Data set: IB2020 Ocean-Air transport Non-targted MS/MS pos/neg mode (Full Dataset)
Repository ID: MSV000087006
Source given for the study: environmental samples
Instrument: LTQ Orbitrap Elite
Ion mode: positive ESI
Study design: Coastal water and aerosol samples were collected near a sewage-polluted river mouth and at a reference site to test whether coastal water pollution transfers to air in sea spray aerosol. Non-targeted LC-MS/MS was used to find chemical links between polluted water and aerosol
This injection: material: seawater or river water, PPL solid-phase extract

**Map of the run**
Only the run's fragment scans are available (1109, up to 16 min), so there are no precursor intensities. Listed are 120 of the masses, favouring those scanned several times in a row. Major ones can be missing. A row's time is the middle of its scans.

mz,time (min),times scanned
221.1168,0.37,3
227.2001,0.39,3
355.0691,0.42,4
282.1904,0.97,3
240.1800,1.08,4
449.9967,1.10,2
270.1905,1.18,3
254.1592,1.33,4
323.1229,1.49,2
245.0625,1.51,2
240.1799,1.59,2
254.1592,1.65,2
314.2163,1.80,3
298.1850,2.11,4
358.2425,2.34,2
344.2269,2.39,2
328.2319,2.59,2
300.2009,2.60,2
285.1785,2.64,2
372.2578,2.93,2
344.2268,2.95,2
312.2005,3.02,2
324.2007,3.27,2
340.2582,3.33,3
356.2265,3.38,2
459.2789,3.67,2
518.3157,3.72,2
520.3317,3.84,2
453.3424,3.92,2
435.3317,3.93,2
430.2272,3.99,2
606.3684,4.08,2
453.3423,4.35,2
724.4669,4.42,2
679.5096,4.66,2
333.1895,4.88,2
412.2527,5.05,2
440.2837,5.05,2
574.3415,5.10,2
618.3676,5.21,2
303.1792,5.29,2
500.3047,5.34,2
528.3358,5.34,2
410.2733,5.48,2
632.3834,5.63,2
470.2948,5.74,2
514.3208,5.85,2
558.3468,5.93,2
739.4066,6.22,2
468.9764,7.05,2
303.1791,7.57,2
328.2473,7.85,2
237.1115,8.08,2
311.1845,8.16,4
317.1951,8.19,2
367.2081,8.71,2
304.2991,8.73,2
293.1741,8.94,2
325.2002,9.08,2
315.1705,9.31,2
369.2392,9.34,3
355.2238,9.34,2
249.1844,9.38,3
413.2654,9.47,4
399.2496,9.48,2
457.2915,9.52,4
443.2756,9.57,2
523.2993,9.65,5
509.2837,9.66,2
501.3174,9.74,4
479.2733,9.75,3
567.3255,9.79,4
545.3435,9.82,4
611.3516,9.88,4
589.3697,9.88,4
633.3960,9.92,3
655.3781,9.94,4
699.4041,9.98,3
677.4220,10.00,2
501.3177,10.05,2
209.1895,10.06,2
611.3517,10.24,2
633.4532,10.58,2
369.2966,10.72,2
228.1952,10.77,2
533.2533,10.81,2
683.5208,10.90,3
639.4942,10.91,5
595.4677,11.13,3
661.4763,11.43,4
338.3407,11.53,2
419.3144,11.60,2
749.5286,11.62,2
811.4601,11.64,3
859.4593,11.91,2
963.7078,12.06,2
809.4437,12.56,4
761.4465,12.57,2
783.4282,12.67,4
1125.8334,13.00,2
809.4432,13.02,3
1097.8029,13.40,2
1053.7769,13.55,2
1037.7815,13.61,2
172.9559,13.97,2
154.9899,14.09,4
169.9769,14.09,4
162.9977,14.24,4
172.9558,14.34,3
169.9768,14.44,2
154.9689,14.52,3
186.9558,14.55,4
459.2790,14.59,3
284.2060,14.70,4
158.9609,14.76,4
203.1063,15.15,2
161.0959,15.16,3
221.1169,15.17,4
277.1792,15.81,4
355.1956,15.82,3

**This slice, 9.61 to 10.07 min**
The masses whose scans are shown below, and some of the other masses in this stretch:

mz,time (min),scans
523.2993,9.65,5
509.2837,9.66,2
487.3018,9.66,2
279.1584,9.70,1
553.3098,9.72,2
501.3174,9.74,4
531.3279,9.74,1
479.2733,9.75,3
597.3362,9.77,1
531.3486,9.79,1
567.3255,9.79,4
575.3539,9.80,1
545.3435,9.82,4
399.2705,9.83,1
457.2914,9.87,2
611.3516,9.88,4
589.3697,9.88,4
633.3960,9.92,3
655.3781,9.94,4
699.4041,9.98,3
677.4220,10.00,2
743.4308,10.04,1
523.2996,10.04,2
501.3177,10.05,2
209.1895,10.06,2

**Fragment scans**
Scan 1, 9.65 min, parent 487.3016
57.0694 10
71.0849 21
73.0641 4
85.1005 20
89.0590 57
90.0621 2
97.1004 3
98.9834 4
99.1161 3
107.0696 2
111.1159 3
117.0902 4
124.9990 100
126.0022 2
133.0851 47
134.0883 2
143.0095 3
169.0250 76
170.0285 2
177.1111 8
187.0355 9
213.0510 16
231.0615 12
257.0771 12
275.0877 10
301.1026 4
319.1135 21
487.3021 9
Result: [M+H]+ of C22H47O9P; a weak lead is CCCCCCCCCCCCOCCOCCOCCOCCOCCOP(=O)(O)O or something close to it. Estimated probability 0.66. Class: Organic phosphoric acids and derivatives.
Peak assignments:
  487.3021 C22H48O9P+ (precursor)
  319.1135 C10H24O9P+
  275.0877 C8H20O8P+
  257.0771 C8H18O7P+
  231.0615 C6H16O7P+
  213.0510 C6H14O6P+
  187.0355 C4H12O6P+
  177.1111 C8H17O4+
  169.0250 C4H10O5P+
  133.0851 C6H13O3+
  124.9990 C2H6O4P+
  89.0590 C4H9O2+
  85.1005 C6H13+
  71.0849 C5H11+
  57.0694 C4H9+

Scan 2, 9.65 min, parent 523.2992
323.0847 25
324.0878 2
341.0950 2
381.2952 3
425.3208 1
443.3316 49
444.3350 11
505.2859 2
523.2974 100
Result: Ion C23H49NaO9P+, likely [M+Na]+ of C23H49O9P; structure open. Estimated probability 0.84. Class: Organic phosphoric acids and derivatives.
Candidates for C23H49O9P [M+Na]+, with the chance of each:
  0.32 CCCCCCCCCCCCCOCCOCCOCCOCCOCCOP(=O)(O)O
  0.05 CC(C)CCCCCCCCCCOCCOCCOCCOCCOCCOP(=O)(O)O (in silico)
  0.63 something else
Peak assignments:
  523.2974 C23H49NaO9P+ (precursor)
  443.3316 C23H48NaO6+
  381.2952 C21H42NaO4+
  323.0847 C10H21NaO8P+

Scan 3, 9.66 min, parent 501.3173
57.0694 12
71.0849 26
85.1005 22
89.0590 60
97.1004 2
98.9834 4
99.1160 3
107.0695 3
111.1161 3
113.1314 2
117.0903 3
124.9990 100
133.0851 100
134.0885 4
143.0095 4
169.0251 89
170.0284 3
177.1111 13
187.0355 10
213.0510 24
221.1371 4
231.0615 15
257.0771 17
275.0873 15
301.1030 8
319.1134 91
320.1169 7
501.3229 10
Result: [M+H]+ of C23H49O9P; a weak lead is CCCCCCCCCCCCCOCCOCCOCCOCCOCCOP(=O)(O)O or something close to it. Estimated probability 0.51. Class: Organic phosphoric acids and derivatives.
Candidates for C23H49O9P [M+H]+, with the chance of each:
  0.21 CCCCCCCCCCCCCOCCOCCOCCOCCOCCOP(=O)(O)O
  0.79 something else
Peak assignments:
  319.1134 C10H24O9P+
  301.1030 C10H22O8P+
  275.0873 C8H20O8P+
  257.0771 C8H18O7P+
  231.0615 C6H16O7P+
  221.1371 C10H21O5+
  213.0510 C6H14O6P+
  187.0355 C4H12O6P+
  177.1111 C8H17O4+
  169.0251 C4H10O5P+
  143.0095 C2H8O5P+
  133.0851 C6H13O3+
  124.9990 C2H6O4P+
  89.0590 C4H9O2+
  85.1005 C6H13+
  71.0849 C5H11+
  57.0694 C4H9+

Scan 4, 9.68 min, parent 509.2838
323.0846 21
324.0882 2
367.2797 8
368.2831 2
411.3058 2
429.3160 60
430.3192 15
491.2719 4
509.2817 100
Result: Comes out with scan 1, and the two masses fit one molecule, C22H47O9P, as [M+H]+ there and [M+Na]+ here. [M+Na]+ of C22H47O9P; a weak lead is CCCCCCCCCCCCOCCOCCOCCOCCOCCOP(=O)(O)O or something close to it. Estimated probability 0.62.
Peak assignments:
  509.2817 C22H47NaO9P+ (precursor)
  491.2719 C22H45NaO8P+
  429.3160 C22H46NaO6+
  367.2797 C20H40NaO4+
  323.0846 C10H21NaO8P+

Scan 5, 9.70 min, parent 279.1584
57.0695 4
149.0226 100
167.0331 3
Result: Ion C16H23O4+, likely [M+H]+ of C16H22O4; structure open. Estimated probability 0.99. Class: Benzene and substituted derivatives.
Peak assignments:
  149.0226 C8H5O3+
  57.0695 C4H9+

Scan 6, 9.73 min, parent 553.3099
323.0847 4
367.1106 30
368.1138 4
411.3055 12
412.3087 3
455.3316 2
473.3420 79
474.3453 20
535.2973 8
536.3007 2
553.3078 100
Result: Ion formula probably C24H51NaO10P+. Estimated probability 0.80.
Peak assignments:
  553.3078 C24H51NaO10P+ (precursor)
  535.2973 C24H49NaO9P+
  473.3420 C24H50NaO7+
  411.3055 C22H44NaO5+
  367.1106 C12H25NaO9P+
  323.0847 C10H21NaO8P+

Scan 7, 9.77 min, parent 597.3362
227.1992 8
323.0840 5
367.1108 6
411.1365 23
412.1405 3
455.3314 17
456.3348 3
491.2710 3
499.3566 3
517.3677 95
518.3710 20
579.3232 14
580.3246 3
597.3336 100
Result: Losses from the precursor: H2O to 579.3232, HPO3 to 517.3677. Formula: undetermined. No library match.

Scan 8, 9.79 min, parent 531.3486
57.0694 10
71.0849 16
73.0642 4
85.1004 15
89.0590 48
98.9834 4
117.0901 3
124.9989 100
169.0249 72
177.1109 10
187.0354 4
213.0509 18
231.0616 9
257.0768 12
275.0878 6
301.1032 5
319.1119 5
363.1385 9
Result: Formula candidates: C26H52NaO9+ 0.59. Top candidate: [M+Na]+ of C26H52O9. If C26H52NaO9+: fragment formulas: 177.1109 C8H17O4+, 89.0590 C4H9O2+, 85.1004 C6H13+, 73.0642 C4H9O+, 71.0849 C5H11+, 57.0694 C4H9+. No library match.

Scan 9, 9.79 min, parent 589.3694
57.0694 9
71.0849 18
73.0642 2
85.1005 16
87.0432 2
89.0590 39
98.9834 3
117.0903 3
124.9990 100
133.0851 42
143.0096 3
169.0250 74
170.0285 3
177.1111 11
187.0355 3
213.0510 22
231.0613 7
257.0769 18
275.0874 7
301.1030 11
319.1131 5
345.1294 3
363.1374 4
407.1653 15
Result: Ion C27H58O11P+, likely [M+H]+ of C27H57O11P; structure open. Estimated probability 0.80. Class: Organic phosphoric acids and derivatives.
Candidates for C27H57O11P [M+H]+, with the chance of each:
  0.06 CCCCCCCCCCCCCOCCOCCOCCOCCOCCOCCOCCOP(=O)(O)O (in silico)
  0.04 CC(C)CCCCCCCCCCOCCOCCOCCOCCOCCOCCOCCOP(=O)(O)O (in silico)
  0.90 something else
Peak assignments:
  407.1653 C14H32O11P+
  319.1131 C10H24O9P+
  301.1030 C10H22O8P+
  275.0874 C8H20O8P+
  257.0769 C8H18O7P+
  231.0613 C6H16O7P+
  213.0510 C6H14O6P+
  177.1111 C8H17O4+
  169.0250 C4H10O5P+
  133.0851 C6H13O3+
  124.9990 C2H6O4P+
  89.0590 C4H9O2+
  85.1005 C6H13+
  71.0849 C5H11+
  57.0694 C4H9+

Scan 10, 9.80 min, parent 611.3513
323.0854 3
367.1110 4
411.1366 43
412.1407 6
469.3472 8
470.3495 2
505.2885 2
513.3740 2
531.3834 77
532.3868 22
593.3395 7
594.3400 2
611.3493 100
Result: Elutes with scan 9, and the two masses fit one molecule, C27H57O11P, as [M+H]+ there and [M+Na]+ here. The ion is then C27H57NaO11P+.
Candidates for C27H57O11P [M+Na]+, with the chance of each:
  0.14 CCCCCCCCCCCCCOCCOCCOCCOCCOCCOCCOCCOP(=O)(O)O (in silico)
  0.86 something else
Peak assignments:
  611.3493 C27H57NaO11P+ (precursor)
  593.3395 C27H55NaO10P+
  531.3834 C27H56NaO8+
  469.3472 C25H50NaO6+
  411.1366 C14H29NaO10P+
  367.1110 C12H25NaO9P+
  323.0854 C10H21NaO8P+

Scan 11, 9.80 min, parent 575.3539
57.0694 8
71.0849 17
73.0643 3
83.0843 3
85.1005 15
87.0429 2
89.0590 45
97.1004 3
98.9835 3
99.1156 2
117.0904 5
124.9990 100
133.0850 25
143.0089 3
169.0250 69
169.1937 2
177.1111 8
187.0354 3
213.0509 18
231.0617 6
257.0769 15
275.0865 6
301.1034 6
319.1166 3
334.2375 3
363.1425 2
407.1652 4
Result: Fragments with one fitting formula: 133.0850 C6H13O3+, 117.0904 C6H13O2+, 89.0590 C4H9O2+, 85.1005 C6H13+, 71.0849 C5H11+, 57.0694 C4H9+. Formula candidates: C31H52NaO8+ 0.32. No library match.

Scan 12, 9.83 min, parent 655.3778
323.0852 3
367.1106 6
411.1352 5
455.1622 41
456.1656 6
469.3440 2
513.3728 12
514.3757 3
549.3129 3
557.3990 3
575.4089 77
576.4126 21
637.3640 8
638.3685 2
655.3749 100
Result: Losses from the precursor: H2O to 637.3640, HPO3 to 575.4089. Formula: undetermined. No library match.

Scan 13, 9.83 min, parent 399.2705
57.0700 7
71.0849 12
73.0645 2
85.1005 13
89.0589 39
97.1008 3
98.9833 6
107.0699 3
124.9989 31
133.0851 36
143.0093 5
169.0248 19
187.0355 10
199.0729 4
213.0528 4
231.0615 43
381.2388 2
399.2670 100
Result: Fragments with one fitting formula: 133.0851 C6H13O3+, 107.0699 C4H11O3+, 97.1008 C7H13+, 89.0589 C4H9O2+, 85.1005 C6H13+, 71.0849 C5H11+, 57.0700 C4H9+. Formula: undetermined. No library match.

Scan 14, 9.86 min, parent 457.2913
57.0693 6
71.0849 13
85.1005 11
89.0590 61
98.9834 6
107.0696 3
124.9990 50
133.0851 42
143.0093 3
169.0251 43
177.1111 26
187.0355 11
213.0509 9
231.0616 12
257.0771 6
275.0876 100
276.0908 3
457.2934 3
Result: [M+H]+ of C21H45O8P; a weak lead is CCCCCCCCCCCCCOCCOCCOCCOCCOP(=O)(O)O or something close to it. Estimated probability 0.51. Class: Organic phosphoric acids and derivatives.
Candidates for C21H45O8P [M+H]+, with the chance of each:
  0.32 CCCCCCCCCCCCCOCCOCCOCCOCCOP(=O)(O)O
  0.03 CC(C)CCCCCCCCCCOCCOCCOCCOCCOP(=O)(O)O (in silico)
  0.65 something else
Peak assignments:
  457.2934 C21H46O8P+ (precursor)
  275.0876 C8H20O8P+
  257.0771 C8H18O7P+
  231.0616 C6H16O7P+
  213.0509 C6H14O6P+
  187.0355 C4H12O6P+
  177.1111 C8H17O4+
  169.0251 C4H10O5P+
  133.0851 C6H13O3+
  124.9990 C2H6O4P+
  98.9834 H4O4P+
  89.0590 C4H9O2+
  85.1005 C6H13+
  71.0849 C5H11+
  57.0693 C4H9+

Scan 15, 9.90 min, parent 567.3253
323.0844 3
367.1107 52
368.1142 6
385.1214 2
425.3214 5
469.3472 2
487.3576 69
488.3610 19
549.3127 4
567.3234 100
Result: Ion formula probably C25H53NaO10P+. Estimated probability 0.68.
Candidates for C25H53O10P [M+Na]+, with the chance of each:
  0.33 CCCCCCCCCCCCCOCCOCCOCCOCCOCCOCCOP(=O)(O)O
  0.05 CC(C)CCCCCCCCCCOCCOCCOCCOCCOCCOCCOP(=O)(O)O
  0.62 something else
Peak assignments:
  567.3234 C25H53NaO10P+ (precursor)
  549.3127 C25H51NaO9P+
  487.3576 C25H52NaO7+
  425.3214 C23H46NaO5+
  367.1107 C12H25NaO9P+

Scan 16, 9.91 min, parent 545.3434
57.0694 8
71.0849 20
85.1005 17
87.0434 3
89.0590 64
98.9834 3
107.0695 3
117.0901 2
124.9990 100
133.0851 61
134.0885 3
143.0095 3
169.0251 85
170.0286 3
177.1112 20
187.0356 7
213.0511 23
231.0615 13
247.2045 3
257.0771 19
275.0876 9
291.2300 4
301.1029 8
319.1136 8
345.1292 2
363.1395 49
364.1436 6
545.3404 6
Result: [M+H]+ of C25H53O10P; a weak lead is CCCCCCCCCCCCCOCCOCCOCCOCCOCCOCCOP(=O)(O)O or something close to it. Estimated probability 0.51. Class: Organic phosphoric acids and derivatives.
Candidates for C25H53O10P [M+H]+, with the chance of each:
  0.18 CCCCCCCCCCCCCOCCOCCOCCOCCOCCOCCOP(=O)(O)O
  0.08 CC(C)CCCCCCCCCCOCCOCCOCCOCCOCCOCCOP(=O)(O)O
  0.74 something else
Peak assignments:
  545.3404 C25H54O10P+ (precursor)
  363.1395 C12H28O10P+
  319.1136 C10H24O9P+
  301.1029 C10H22O8P+
  291.2300 C19H31O2+
  275.0876 C8H20O8P+
  257.0771 C8H18O7P+
  231.0615 C6H16O7P+
  213.0511 C6H14O6P+
  187.0356 C4H12O6P+
  177.1112 C8H17O4+
  169.0251 C4H10O5P+
  133.0851 C6H13O3+
  124.9990 C2H6O4P+
  89.0590 C4H9O2+
  85.1005 C6H13+
  71.0849 C5H11+
  57.0694 C4H9+

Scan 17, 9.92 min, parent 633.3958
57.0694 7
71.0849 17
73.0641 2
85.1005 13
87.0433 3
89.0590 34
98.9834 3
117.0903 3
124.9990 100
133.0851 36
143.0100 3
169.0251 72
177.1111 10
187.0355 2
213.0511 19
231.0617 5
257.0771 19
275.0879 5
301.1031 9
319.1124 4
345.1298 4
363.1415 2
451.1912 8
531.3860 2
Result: Fragments with one fitting formula: 133.0851 C6H13O3+, 89.0590 C4H9O2+, 85.1005 C6H13+, 71.0849 C5H11+, 57.0694 C4H9+. Formula candidates: C34H58NaO9+ 0.13. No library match.

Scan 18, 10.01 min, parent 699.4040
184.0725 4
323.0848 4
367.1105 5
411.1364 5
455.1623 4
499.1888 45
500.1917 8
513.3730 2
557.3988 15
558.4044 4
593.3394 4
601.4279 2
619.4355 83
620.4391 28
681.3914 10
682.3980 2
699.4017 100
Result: [M+Na]+ of C31H65O13P; a weak lead is CCCCCCCCCCCCCOCCOCCOCCOCCOCCOCCOCCOCCOCCOP(=O)(O)O or something close to it. Estimated probability 0.55.
Peak assignments:
  699.4017 C31H65NaO13P+ (precursor)
  681.3914 C31H63NaO12P+
  619.4355 C31H64NaO10+
  557.3988 C29H58NaO8+
  499.1888 C18H37NaO12P+
  455.1623 C16H33NaO11P+
  411.1364 C14H29NaO10P+

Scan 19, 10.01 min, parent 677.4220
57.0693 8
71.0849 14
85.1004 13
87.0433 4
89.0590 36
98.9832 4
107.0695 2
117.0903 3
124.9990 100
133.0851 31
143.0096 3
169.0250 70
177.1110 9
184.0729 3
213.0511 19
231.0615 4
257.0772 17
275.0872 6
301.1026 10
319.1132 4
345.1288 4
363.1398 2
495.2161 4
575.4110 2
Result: Elutes with scan 18, and together they fit one molecule, C31H65O13P, as [M+Na]+ there and [M+H]+ here. [M+H]+ of C31H65O13P; a weak lead is CCCCCCCCCCCCCOCCOCCOCCOCCOCCOCCOCCOCCOCCOP(=O)(O)O or something close to it. Estimated probability 0.66. Class: Organic phosphoric acids and derivatives.
Peak assignments:
  301.1026 C10H22O8P+
  275.0872 C8H20O8P+
  257.0772 C8H18O7P+
  213.0511 C6H14O6P+
  177.1110 C8H17O4+
  169.0250 C4H10O5P+
  133.0851 C6H13O3+
  124.9990 C2H6O4P+
  89.0590 C4H9O2+
  85.1004 C6H13+
  71.0849 C5H11+
  57.0693 C4H9+

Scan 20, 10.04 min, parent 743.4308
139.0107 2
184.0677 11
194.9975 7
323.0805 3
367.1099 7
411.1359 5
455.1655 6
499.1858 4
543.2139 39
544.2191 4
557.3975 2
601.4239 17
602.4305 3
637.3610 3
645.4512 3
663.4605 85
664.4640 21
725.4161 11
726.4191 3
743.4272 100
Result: Losses from the precursor: H2O to 725.4161, HPO3 to 663.4605. Formula: undetermined. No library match.

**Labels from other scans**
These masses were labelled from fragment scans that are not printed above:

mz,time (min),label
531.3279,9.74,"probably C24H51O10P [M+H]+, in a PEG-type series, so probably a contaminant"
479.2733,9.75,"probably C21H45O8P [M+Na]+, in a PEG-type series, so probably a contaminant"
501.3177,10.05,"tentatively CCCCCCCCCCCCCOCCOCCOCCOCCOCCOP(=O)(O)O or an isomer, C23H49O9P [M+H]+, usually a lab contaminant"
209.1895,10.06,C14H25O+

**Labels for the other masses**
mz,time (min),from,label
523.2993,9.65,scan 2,"probably C23H49O9P [M+Na]+, in a PEG-type series, so probably a contaminant"
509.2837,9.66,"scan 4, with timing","probably [M+Na]+ of the molecule that gives 487.3018 (tentatively CCCCCCCCCCCCOCCOCCOCCOCCOCCOP(=O)(O)O or an isomer), usually a lab contaminant"
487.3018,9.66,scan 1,"tentatively CCCCCCCCCCCCOCCOCCOCCOCCOCCOP(=O)(O)O or an isomer, C22H47O9P [M+H]+, usually a lab contaminant"
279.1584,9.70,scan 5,probably C16H22O4 [M+H]+
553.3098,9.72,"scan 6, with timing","probably [M+Na]+ of the molecule that gives 531.3279 (C24H51O10P), in a PEG-type series, so probably a contaminant"
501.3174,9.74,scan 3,"tentatively CCCCCCCCCCCCCOCCOCCOCCOCCOCCOP(=O)(O)O or an isomer, C23H49O9P [M+H]+, usually a lab contaminant"
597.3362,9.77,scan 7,unlabelled
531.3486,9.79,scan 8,unlabelled
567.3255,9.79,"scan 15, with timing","probably [M+Na]+ of the molecule that gives 545.3435 (tentatively CCCCCCCCCCCCCOCCOCCOCCOCCOCCOCCOP(=O)(O)O or an isomer), usually a lab contaminant"
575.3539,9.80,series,"probably an ethoxylated polymer, in a series 44.026 Da apart in neutral mass"
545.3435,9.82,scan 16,"tentatively CCCCCCCCCCCCCOCCOCCOCCOCCOCCOCCOP(=O)(O)O or an isomer, C25H53O10P [M+H]+, usually a lab contaminant"
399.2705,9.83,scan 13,unlabelled
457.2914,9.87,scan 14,"tentatively CCCCCCCCCCCCCOCCOCCOCCOCCOP(=O)(O)O or an isomer, C21H45O8P [M+H]+, usually a lab contaminant"
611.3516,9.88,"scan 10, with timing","probably [M+Na]+ of the molecule that gives 589.3697 (C27H57O11P), in a PEG-type series, so probably a contaminant"
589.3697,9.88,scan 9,"probably C27H57O11P [M+H]+, in a PEG-type series, so probably a contaminant"
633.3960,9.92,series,"probably an ethoxylated polymer, in a series 44.026 Da apart in neutral mass"
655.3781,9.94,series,"probably an ethoxylated polymer, in a series 44.026 Da apart in neutral mass"
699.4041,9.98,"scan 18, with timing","probably [M+Na]+ of the molecule that gives 677.4220 (C31H65O13P), usually a lab contaminant"
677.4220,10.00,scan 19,"tentatively CCCCCCCCCCCCCOCCOCCOCCOCCOCCOCCOCCOCCOCCOP(=O)(O)O or an isomer, C31H65O13P [M+H]+, usually a lab contaminant"
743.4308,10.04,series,"probably an ethoxylated polymer, in a series 44.026 Da apart in neutral mass"
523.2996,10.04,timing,"probably [M+Na]+ of the molecule that gives 501.3177 (tentatively CCCCCCCCCCCCCOCCOCCOCCOCCOCCOP(=O)(O)O or an isomer), usually a lab contaminant"

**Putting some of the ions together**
- At 9.66 min, 2 masses probably come from one molecule, tentatively CCCCCCCCCCCCOCCOCCOCCOCCOCCOP(=O)(O)O or an isomer (C22H47O9P), usually a lab contaminant: 487.3018 [M+H]+ and 509.2837 [M+Na]+.
- At 9.74 min, 2 masses probably come from one molecule, C24H51O10P, in a PEG-type series, so probably a contaminant: 531.3279 [M+H]+ and 553.3098 [M+Na]+.
- At 9.82 min, 2 masses probably come from one molecule, tentatively CCCCCCCCCCCCCOCCOCCOCCOCCOCCOCCOP(=O)(O)O or an isomer (C25H53O10P), usually a lab contaminant: 545.3435 [M+H]+ and 567.3255 [M+Na]+.
- At 9.88 min, 2 masses probably come from one molecule, C27H57O11P, in a PEG-type series, so probably a contaminant: 589.3697 [M+H]+ and 611.3516 [M+Na]+.
- At 10.00 min, 2 masses probably come from one molecule, tentatively CCCCCCCCCCCCCOCCOCCOCCOCCOCCOCCOCCOCCOCCOP(=O)(O)O or an isomer (C31H65O13P), usually a lab contaminant: 677.4220 [M+H]+ and 699.4041 [M+Na]+.
- At 10.05 min, 2 masses probably come from one molecule, tentatively CCCCCCCCCCCCCOCCOCCOCCOCCOCCOP(=O)(O)O or an isomer (C23H49O9P), usually a lab contaminant: 501.3177 [M+H]+ and 523.2996 [M+Na]+.